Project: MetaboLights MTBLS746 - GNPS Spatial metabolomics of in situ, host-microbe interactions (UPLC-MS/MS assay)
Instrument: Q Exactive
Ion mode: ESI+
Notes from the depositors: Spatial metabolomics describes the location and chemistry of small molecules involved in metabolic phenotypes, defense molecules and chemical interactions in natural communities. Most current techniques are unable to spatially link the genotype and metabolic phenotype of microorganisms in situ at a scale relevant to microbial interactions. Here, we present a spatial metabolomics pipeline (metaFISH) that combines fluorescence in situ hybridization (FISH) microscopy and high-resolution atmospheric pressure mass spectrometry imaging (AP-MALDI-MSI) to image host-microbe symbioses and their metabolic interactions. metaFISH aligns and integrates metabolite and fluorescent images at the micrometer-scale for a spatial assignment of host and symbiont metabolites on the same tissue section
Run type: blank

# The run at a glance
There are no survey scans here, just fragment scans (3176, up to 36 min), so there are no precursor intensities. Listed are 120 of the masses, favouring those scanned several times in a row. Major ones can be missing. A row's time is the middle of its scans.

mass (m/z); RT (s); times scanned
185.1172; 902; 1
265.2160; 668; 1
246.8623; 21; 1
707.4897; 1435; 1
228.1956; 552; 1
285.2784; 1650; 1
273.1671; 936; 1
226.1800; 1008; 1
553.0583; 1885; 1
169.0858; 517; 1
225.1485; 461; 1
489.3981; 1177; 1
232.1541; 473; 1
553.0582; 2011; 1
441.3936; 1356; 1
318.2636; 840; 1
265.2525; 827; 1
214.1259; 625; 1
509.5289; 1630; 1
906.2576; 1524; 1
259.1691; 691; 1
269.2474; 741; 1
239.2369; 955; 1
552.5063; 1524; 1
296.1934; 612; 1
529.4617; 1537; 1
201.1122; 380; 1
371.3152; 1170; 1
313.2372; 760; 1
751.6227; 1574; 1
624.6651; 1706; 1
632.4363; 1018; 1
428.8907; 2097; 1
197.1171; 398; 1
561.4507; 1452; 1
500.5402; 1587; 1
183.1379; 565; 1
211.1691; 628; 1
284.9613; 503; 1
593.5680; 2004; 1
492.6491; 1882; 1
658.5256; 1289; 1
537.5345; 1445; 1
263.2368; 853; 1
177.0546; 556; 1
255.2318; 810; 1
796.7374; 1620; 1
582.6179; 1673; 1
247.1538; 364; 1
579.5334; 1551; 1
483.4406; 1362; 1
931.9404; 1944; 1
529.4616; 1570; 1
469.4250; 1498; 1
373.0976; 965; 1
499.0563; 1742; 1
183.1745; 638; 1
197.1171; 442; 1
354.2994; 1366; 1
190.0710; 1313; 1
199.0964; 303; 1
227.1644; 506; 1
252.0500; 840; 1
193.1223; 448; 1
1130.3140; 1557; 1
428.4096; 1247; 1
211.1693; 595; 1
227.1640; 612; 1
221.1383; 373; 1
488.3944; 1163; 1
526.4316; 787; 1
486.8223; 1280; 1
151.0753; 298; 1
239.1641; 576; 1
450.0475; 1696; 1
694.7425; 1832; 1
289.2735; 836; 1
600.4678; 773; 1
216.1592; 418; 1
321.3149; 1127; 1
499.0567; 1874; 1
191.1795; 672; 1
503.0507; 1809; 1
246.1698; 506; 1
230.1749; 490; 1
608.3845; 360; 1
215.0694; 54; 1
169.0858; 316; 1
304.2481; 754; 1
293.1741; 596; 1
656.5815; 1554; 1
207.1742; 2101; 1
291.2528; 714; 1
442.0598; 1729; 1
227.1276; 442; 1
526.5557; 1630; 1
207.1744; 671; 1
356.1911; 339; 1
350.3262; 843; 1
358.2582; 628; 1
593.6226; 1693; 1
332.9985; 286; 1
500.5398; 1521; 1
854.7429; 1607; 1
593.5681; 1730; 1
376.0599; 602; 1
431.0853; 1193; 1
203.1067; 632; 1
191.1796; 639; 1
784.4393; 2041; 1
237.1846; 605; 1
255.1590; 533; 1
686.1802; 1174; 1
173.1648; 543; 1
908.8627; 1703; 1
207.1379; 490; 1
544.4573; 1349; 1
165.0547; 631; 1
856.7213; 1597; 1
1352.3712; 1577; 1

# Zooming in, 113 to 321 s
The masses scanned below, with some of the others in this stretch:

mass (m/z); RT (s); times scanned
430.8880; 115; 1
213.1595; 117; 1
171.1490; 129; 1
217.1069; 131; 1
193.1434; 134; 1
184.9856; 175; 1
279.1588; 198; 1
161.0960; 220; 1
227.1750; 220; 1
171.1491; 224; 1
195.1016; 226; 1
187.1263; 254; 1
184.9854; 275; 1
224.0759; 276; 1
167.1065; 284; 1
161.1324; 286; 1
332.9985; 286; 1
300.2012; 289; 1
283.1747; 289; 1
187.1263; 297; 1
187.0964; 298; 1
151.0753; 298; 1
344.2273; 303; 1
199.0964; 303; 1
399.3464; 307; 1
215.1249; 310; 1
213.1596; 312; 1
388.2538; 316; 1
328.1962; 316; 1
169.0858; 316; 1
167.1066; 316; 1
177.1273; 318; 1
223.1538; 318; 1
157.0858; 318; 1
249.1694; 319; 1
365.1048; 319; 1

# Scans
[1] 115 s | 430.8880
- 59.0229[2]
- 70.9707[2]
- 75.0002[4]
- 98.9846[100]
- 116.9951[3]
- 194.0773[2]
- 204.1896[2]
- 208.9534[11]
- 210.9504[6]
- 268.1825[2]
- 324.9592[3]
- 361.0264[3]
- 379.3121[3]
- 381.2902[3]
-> Reads as inorganic or metal-containing ion.

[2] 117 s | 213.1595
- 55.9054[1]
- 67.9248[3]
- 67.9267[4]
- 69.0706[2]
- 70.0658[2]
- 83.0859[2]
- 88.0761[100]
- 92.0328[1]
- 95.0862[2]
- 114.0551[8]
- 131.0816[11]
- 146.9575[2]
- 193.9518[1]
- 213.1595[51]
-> Assigned product ions: 131.0816 C5H11N2O2+, 114.0551 C5H8NO2+, 88.0761 C4H10NO+. Ion C11H21N2O2+, likely [M+H]+ of C11H20N2O2; structure open. Likely class: Oxazinanes.
Ranked candidates for C11H20N2O2 [M+H]+: N-cyclohexylmorpholine-4-carboxamide, O=C(NC1CCCCC1)N1CCOCC1 (24%) | something else (76%)

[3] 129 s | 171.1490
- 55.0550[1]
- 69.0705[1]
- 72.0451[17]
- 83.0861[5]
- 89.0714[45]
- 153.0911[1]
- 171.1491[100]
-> Peaks explained: 89.0714 C3H9N2O+, 83.0861 C6H11+, 72.0451 C3H6NO+. Ion C9H19N2O+, likely [M+H]+ of C9H18N2O; structure open.
Ranked candidates for C9H18N2O [M+H]+: 3-Cyclohexyl-1,1-dimethylurea, CN(C)C(=O)NC1CCCCC1 (14%) | something else (86%)

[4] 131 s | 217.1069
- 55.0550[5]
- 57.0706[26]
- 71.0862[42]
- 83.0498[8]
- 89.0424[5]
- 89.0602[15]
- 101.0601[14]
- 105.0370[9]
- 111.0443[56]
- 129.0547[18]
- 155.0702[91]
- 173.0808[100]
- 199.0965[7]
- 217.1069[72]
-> The ion is C10H17O5+.

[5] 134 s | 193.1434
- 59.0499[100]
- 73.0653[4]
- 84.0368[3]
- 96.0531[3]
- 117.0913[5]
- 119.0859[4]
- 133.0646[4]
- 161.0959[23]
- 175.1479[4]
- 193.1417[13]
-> Assigned product ions: 117.0913 C6H13O2+, 59.0499 C3H7O+. Ion C9H21O4+, likely [M+H]+ of C9H20O4; structure open.
Ranked candidates for C9H20O4 [M+H]+: 2-[2-(2-hydroxypropoxy)propoxy]propan-1-ol, CC(O)COC(C)COC(C)CO (22%) | 3-[3-(3-hydroxypropoxy)propoxy]propan-1-ol, OCCCOCCCOCCCO (8%) | 1-[2-(2-hydroxypropoxy)propoxy]propan-2-ol, CC(O)COCC(C)OCC(C)O (3%) | something else (67%)

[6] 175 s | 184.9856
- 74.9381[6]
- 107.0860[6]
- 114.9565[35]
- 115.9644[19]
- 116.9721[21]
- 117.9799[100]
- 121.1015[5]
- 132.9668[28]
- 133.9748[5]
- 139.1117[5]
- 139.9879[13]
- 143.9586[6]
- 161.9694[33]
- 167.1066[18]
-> Reads as inorganic or metal-containing ion.

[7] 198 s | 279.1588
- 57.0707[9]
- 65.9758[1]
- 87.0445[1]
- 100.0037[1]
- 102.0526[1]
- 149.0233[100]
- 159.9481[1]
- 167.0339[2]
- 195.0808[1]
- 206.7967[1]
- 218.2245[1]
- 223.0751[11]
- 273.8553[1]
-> Fragment formulas: 149.0233 C8H5O3+, 57.0707 C4H9+. Tentatively MEHP, CCCCC(CC)COC(=O)c1ccccc1C(=O)O or a related isomer (C16H22O4, [M+H]+). Likely class: Benzene and substituted derivatives.
Ranked candidates for C16H22O4 [M+H]+: MEHP, CCCCC(CC)COC(=O)c1ccccc1C(=O)O (32%) | Octyl hydrogen phthalate, CCCCCCCCOC(=O)c1ccccc1C(=O)O (4%) | something else (64%)

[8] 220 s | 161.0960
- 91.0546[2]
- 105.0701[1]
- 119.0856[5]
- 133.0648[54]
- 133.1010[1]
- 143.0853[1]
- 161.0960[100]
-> The ion is C11H13O+.

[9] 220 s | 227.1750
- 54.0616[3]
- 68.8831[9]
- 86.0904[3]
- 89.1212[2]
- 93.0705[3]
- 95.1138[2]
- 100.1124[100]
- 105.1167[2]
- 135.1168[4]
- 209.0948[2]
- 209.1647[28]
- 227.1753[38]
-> The ion is C12H23N2O2+.

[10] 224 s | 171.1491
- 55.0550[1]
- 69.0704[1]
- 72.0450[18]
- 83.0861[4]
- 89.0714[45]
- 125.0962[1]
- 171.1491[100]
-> Ion C9H19N2O+, likely [M+H]+ of C9H18N2O; structure open.
Ranked candidates for C9H18N2O [M+H]+: 3-Cyclohexyl-1,1-dimethylurea, CN(C)C(=O)NC1CCCCC1 (14%) | something else (86%)

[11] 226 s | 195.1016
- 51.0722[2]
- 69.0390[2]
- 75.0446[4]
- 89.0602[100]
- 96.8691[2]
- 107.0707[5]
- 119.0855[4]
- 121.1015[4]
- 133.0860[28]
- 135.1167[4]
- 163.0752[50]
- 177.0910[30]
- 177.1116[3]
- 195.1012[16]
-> The ion is C11H15O3+.

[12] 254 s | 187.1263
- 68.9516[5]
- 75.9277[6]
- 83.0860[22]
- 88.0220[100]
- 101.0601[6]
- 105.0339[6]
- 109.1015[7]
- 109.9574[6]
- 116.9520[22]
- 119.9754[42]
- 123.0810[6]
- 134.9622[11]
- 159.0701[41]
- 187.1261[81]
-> Small ions: 109.1015 C8H13+, 83.0860 C6H11+. No formula scored well. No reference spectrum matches.

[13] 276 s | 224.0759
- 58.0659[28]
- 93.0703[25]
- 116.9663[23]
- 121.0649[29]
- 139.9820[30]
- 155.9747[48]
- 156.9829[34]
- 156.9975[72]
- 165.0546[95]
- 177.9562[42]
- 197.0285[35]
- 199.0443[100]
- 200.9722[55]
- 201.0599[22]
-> Small ions: 121.0649 C8H9O+, 93.0703 C7H9+, 58.0659 C3H8N+. No formula scored well. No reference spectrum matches.

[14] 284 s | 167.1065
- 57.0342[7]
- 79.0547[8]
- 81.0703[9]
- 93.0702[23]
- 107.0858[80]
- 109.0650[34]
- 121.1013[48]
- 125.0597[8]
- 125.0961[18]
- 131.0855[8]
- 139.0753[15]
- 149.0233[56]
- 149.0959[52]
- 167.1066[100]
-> Mass differences fit H2O to 149.0959, C2H2O to 125.0961, CH2O2 to 121.1013, C2H4O2 to 107.0858. Fragment formulas: 149.0959 C10H13O+, 121.1013 C9H13+, 107.0858 C8H11+. Ion C10H15O2+, likely [M+H]+ of C10H14O2; structure open.

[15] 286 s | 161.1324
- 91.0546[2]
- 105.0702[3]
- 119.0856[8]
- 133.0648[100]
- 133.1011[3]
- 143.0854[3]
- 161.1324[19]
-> The ion is C12H17+.

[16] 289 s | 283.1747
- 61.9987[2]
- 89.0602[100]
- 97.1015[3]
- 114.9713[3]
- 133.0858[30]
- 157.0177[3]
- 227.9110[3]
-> C12H26O7, seen as [M+H]+; assigned to Hexaethylene glycol, OCCOCCOCCOCCOCCOCCO. Likely class: Organooxygen compounds.
Ranked candidates for C12H26O7 [M+H]+: Hexaethylene glycol, OCCOCCOCCOCCOCCOCCO (91%) | something else (9%)

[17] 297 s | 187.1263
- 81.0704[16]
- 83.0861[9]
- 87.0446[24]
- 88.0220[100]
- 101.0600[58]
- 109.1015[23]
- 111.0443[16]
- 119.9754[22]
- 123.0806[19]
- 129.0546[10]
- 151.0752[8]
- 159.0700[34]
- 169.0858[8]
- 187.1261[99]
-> Small ions: 109.1015 C8H13+, 83.0861 C6H11+, 81.0704 C6H9+. No formula scored well. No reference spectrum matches.

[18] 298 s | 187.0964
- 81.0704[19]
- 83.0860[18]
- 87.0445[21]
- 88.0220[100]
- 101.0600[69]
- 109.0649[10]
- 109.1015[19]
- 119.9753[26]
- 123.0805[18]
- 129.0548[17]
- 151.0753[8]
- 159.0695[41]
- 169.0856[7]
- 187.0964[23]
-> Mass differences fit CH2O2 + H2O to 123.0805. The ion is C9H15O4+.
Ranked candidates for C9H14O4 [M+H]+: 6-oxo-6-prop-2-enoxyhexanoic acid, C=CCOC(=O)CCCCC(=O)O (14%) | 2-methyl-1,4-dioxecane-5,10-dione, CC1COC(=O)CCCCC(=O)O1 (8%) | something else (78%)

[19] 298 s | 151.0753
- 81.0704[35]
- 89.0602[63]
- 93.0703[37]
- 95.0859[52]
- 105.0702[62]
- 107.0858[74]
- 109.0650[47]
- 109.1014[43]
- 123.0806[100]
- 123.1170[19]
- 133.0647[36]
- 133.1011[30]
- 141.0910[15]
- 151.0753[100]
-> Fragment formulas: 123.0806 C8H11O+, 107.0858 C8H11+. The ion is C9H11O2+.

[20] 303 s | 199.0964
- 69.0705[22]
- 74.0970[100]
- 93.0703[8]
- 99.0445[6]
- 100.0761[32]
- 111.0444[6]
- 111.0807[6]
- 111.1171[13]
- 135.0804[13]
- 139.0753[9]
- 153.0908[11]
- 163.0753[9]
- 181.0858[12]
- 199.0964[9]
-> Mass differences fit H2O to 181.0858, CH2O2 to 153.0908, CH2O2 + H2O to 135.0804. Ion C10H15O4+, likely [M+H]+ of C10H14O4; structure open. Some main peaks are unassigned, so the spectrum may be mixed.

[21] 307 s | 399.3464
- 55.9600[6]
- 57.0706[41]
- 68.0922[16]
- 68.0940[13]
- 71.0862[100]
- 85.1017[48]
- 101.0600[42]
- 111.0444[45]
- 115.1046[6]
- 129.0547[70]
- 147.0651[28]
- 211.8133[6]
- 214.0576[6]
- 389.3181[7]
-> Ion C24H47O4+, likely [M+H]+ of C24H46O4; structure open. Likely class: Fatty Acyls.
Ranked candidates for C24H46O4 [M+H]+: bis(7-methyloctyl) hexanedioate, CC(C)CCCCCCOC(=O)CCCCC(=O)OCCCCCCC(C)C (16%) | dinonyl hexanedioate, CCCCCCCCCOC(=O)CCCCC(=O)OCCCCCCCCC (3%) | something else (81%)

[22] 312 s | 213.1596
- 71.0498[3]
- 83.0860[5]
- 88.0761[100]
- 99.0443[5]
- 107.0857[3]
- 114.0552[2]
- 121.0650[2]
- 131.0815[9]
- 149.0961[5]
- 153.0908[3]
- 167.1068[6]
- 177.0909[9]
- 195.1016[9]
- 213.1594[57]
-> Assigned product ions: 131.0815 C5H11N2O2+, 88.0761 C4H10NO+. Tentatively N-cyclohexylmorpholine-4-carboxamide, O=C(NC1CCCCC1)N1CCOCC1 or a related isomer (C11H20N2O2, [M+H]+).
Ranked candidates for C11H20N2O2 [M+H]+: N-cyclohexylmorpholine-4-carboxamide, O=C(NC1CCCCC1)N1CCOCC1 (30%) | something else (70%)

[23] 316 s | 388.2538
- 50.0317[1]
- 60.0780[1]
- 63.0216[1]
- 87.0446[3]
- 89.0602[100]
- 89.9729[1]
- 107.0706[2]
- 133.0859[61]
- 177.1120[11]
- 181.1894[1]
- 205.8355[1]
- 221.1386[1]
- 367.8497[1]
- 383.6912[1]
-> Fragment formulas: 177.1120 C8H17O4+, 133.0859 C6H13O3+, 89.0602 C4H9O2+. Likely Octaethylene glycol, OCCOCCOCCOCCOCCOCCOCCOCCO (C16H34O9, [M+NH4]+).
Ranked candidates for C16H34O9 [M+NH4]+: Octaethylene glycol, OCCOCCOCCOCCOCCOCCOCCOCCO (71%) | something else (29%)

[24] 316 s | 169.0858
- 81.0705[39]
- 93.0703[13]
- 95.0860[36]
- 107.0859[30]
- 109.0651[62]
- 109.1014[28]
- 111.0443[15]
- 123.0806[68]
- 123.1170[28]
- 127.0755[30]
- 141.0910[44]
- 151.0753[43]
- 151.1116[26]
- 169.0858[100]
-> Assigned product ions: 123.0806 C8H11O+, 109.0651 C7H9O+. The ion is C9H13O3+.
Ranked candidates for C9H12O3 [M+H]+: 3-methyl-2-(3-oxobutyl)-2H-furan-5-one, CC(=O)CCC1OC(=O)C=C1C (18%) | Epoxyoxophorone, CC1(C)CC(=O)C2OC2(C)C1=O (4%) | 2-(3-oxobutyl)cyclopentane-1,3-dione, CC(=O)CCC1C(=O)CCC1=O (3%) | CC(=O)CCC1=C(C)COC1=O (in silico) (3%) | something else (72%)

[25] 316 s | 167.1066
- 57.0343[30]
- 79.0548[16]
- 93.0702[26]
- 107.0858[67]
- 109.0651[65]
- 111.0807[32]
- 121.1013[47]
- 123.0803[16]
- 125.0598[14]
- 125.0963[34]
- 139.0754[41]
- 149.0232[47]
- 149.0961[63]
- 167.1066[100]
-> The ion is C10H15O2+.

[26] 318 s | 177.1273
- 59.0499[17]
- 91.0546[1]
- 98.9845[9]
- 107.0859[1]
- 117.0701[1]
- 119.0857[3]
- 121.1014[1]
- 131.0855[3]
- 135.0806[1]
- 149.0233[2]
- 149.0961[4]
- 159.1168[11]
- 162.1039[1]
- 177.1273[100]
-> The ion is C12H17O+.

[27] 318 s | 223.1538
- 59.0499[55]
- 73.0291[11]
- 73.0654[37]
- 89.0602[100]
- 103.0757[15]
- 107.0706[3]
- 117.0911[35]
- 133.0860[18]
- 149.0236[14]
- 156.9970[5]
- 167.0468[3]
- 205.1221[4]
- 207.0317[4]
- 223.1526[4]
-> Ion C10H23O5+, likely [M+H]+ of C10H22O5; structure open. Likely class: Organooxygen compounds.

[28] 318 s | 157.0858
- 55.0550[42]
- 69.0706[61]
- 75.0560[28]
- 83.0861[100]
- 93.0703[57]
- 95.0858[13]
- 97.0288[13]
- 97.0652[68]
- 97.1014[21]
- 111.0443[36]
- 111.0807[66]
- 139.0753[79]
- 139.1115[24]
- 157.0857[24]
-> Assigned ions: 139.0753 C8H11O2+, 111.0807 C7H11O+, 97.0652 C6H9O+, 93.0703 C7H9+, 83.0861 C6H11+, 69.0706 C5H9+. The ion is C8H13O3+.

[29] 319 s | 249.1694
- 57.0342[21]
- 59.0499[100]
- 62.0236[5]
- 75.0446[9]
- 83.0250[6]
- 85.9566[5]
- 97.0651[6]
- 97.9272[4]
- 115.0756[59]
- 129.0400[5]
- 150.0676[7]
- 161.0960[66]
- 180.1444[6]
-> Ion C12H25O5+, likely [M+H]+ of C12H24O5; structure open. Likely class: Organooxygen compounds.

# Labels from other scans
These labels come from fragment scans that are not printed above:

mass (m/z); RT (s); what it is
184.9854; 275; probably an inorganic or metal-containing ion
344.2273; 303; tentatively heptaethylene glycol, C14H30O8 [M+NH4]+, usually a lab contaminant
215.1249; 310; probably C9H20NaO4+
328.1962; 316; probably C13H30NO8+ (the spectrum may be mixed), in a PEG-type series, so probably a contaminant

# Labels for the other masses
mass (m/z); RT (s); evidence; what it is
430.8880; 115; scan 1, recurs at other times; probably an inorganic or metal-containing ion (perhaps background, or a peak's tail)
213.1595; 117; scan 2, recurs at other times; probably C11H20N2O2 [M+H]+ (perhaps background, or a peak's tail)
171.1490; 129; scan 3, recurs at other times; probably C9H18N2O [M+H]+ (perhaps background, or a peak's tail)
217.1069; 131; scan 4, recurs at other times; C10H17O5+ (perhaps background, or a peak's tail)
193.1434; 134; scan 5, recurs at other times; probably C9H20O4 [M+H]+ (perhaps background, or a peak's tail)
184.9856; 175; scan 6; probably an inorganic or metal-containing ion
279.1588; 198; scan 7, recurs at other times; tentatively MEHP or an isomer, C16H22O4 [M+H]+, usually a lab contaminant (perhaps background, or a peak's tail)
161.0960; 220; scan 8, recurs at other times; C11H13O+ (perhaps background, or a peak's tail)
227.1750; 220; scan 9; C12H23N2O2+
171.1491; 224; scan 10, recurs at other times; probably C9H18N2O [M+H]+ (perhaps background, or a peak's tail)
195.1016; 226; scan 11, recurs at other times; C11H15O3+ (perhaps background, or a peak's tail)
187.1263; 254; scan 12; unknown
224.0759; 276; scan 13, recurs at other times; unknown (perhaps background, or a peak's tail)
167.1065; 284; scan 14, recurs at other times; probably C10H14O2 [M+H]+ (perhaps background, or a peak's tail)
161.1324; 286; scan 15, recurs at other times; probably C12H17+ (perhaps background, or a peak's tail)
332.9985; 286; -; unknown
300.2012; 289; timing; probably [M+NH4]+ of the molecule that gives 283.1747 (Hexaethylene glycol), usually a lab contaminant
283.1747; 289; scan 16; Hexaethylene glycol, C12H26O7 [M+H]+, usually a lab contaminant
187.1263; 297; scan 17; unknown
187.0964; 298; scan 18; C9H15O4+
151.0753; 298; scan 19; C9H11O2+
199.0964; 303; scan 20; probably C10H14O4 [M+H]+ (the spectrum may be mixed)
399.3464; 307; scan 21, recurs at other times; probably C24H46O4 [M+H]+ (perhaps background, or a peak's tail)
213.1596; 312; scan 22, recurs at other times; tentatively N-cyclohexylmorpholine-4-carboxamide or an isomer, C11H20N2O2 [M+H]+, usually a lab contaminant (perhaps background, or a peak's tail)
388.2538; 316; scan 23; likely Octaethylene glycol, C16H34O9 [M+NH4]+, usually a lab contaminant
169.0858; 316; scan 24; C9H13O3+
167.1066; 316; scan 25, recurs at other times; C10H15O2+ (perhaps background, or a peak's tail)
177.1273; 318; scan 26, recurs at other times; C12H17O+ (perhaps background, or a peak's tail)
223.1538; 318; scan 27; probably C10H22O5 [M+H]+
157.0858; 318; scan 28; C8H13O3+
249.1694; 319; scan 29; probably C12H24O5 [M+H]+
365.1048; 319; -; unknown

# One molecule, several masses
- At 289 s, 2 masses probably come from one molecule, Hexaethylene glycol (C12H26O7), usually a lab contaminant: 283.1747 [M+H]+ and 300.2012 [M+NH4]+.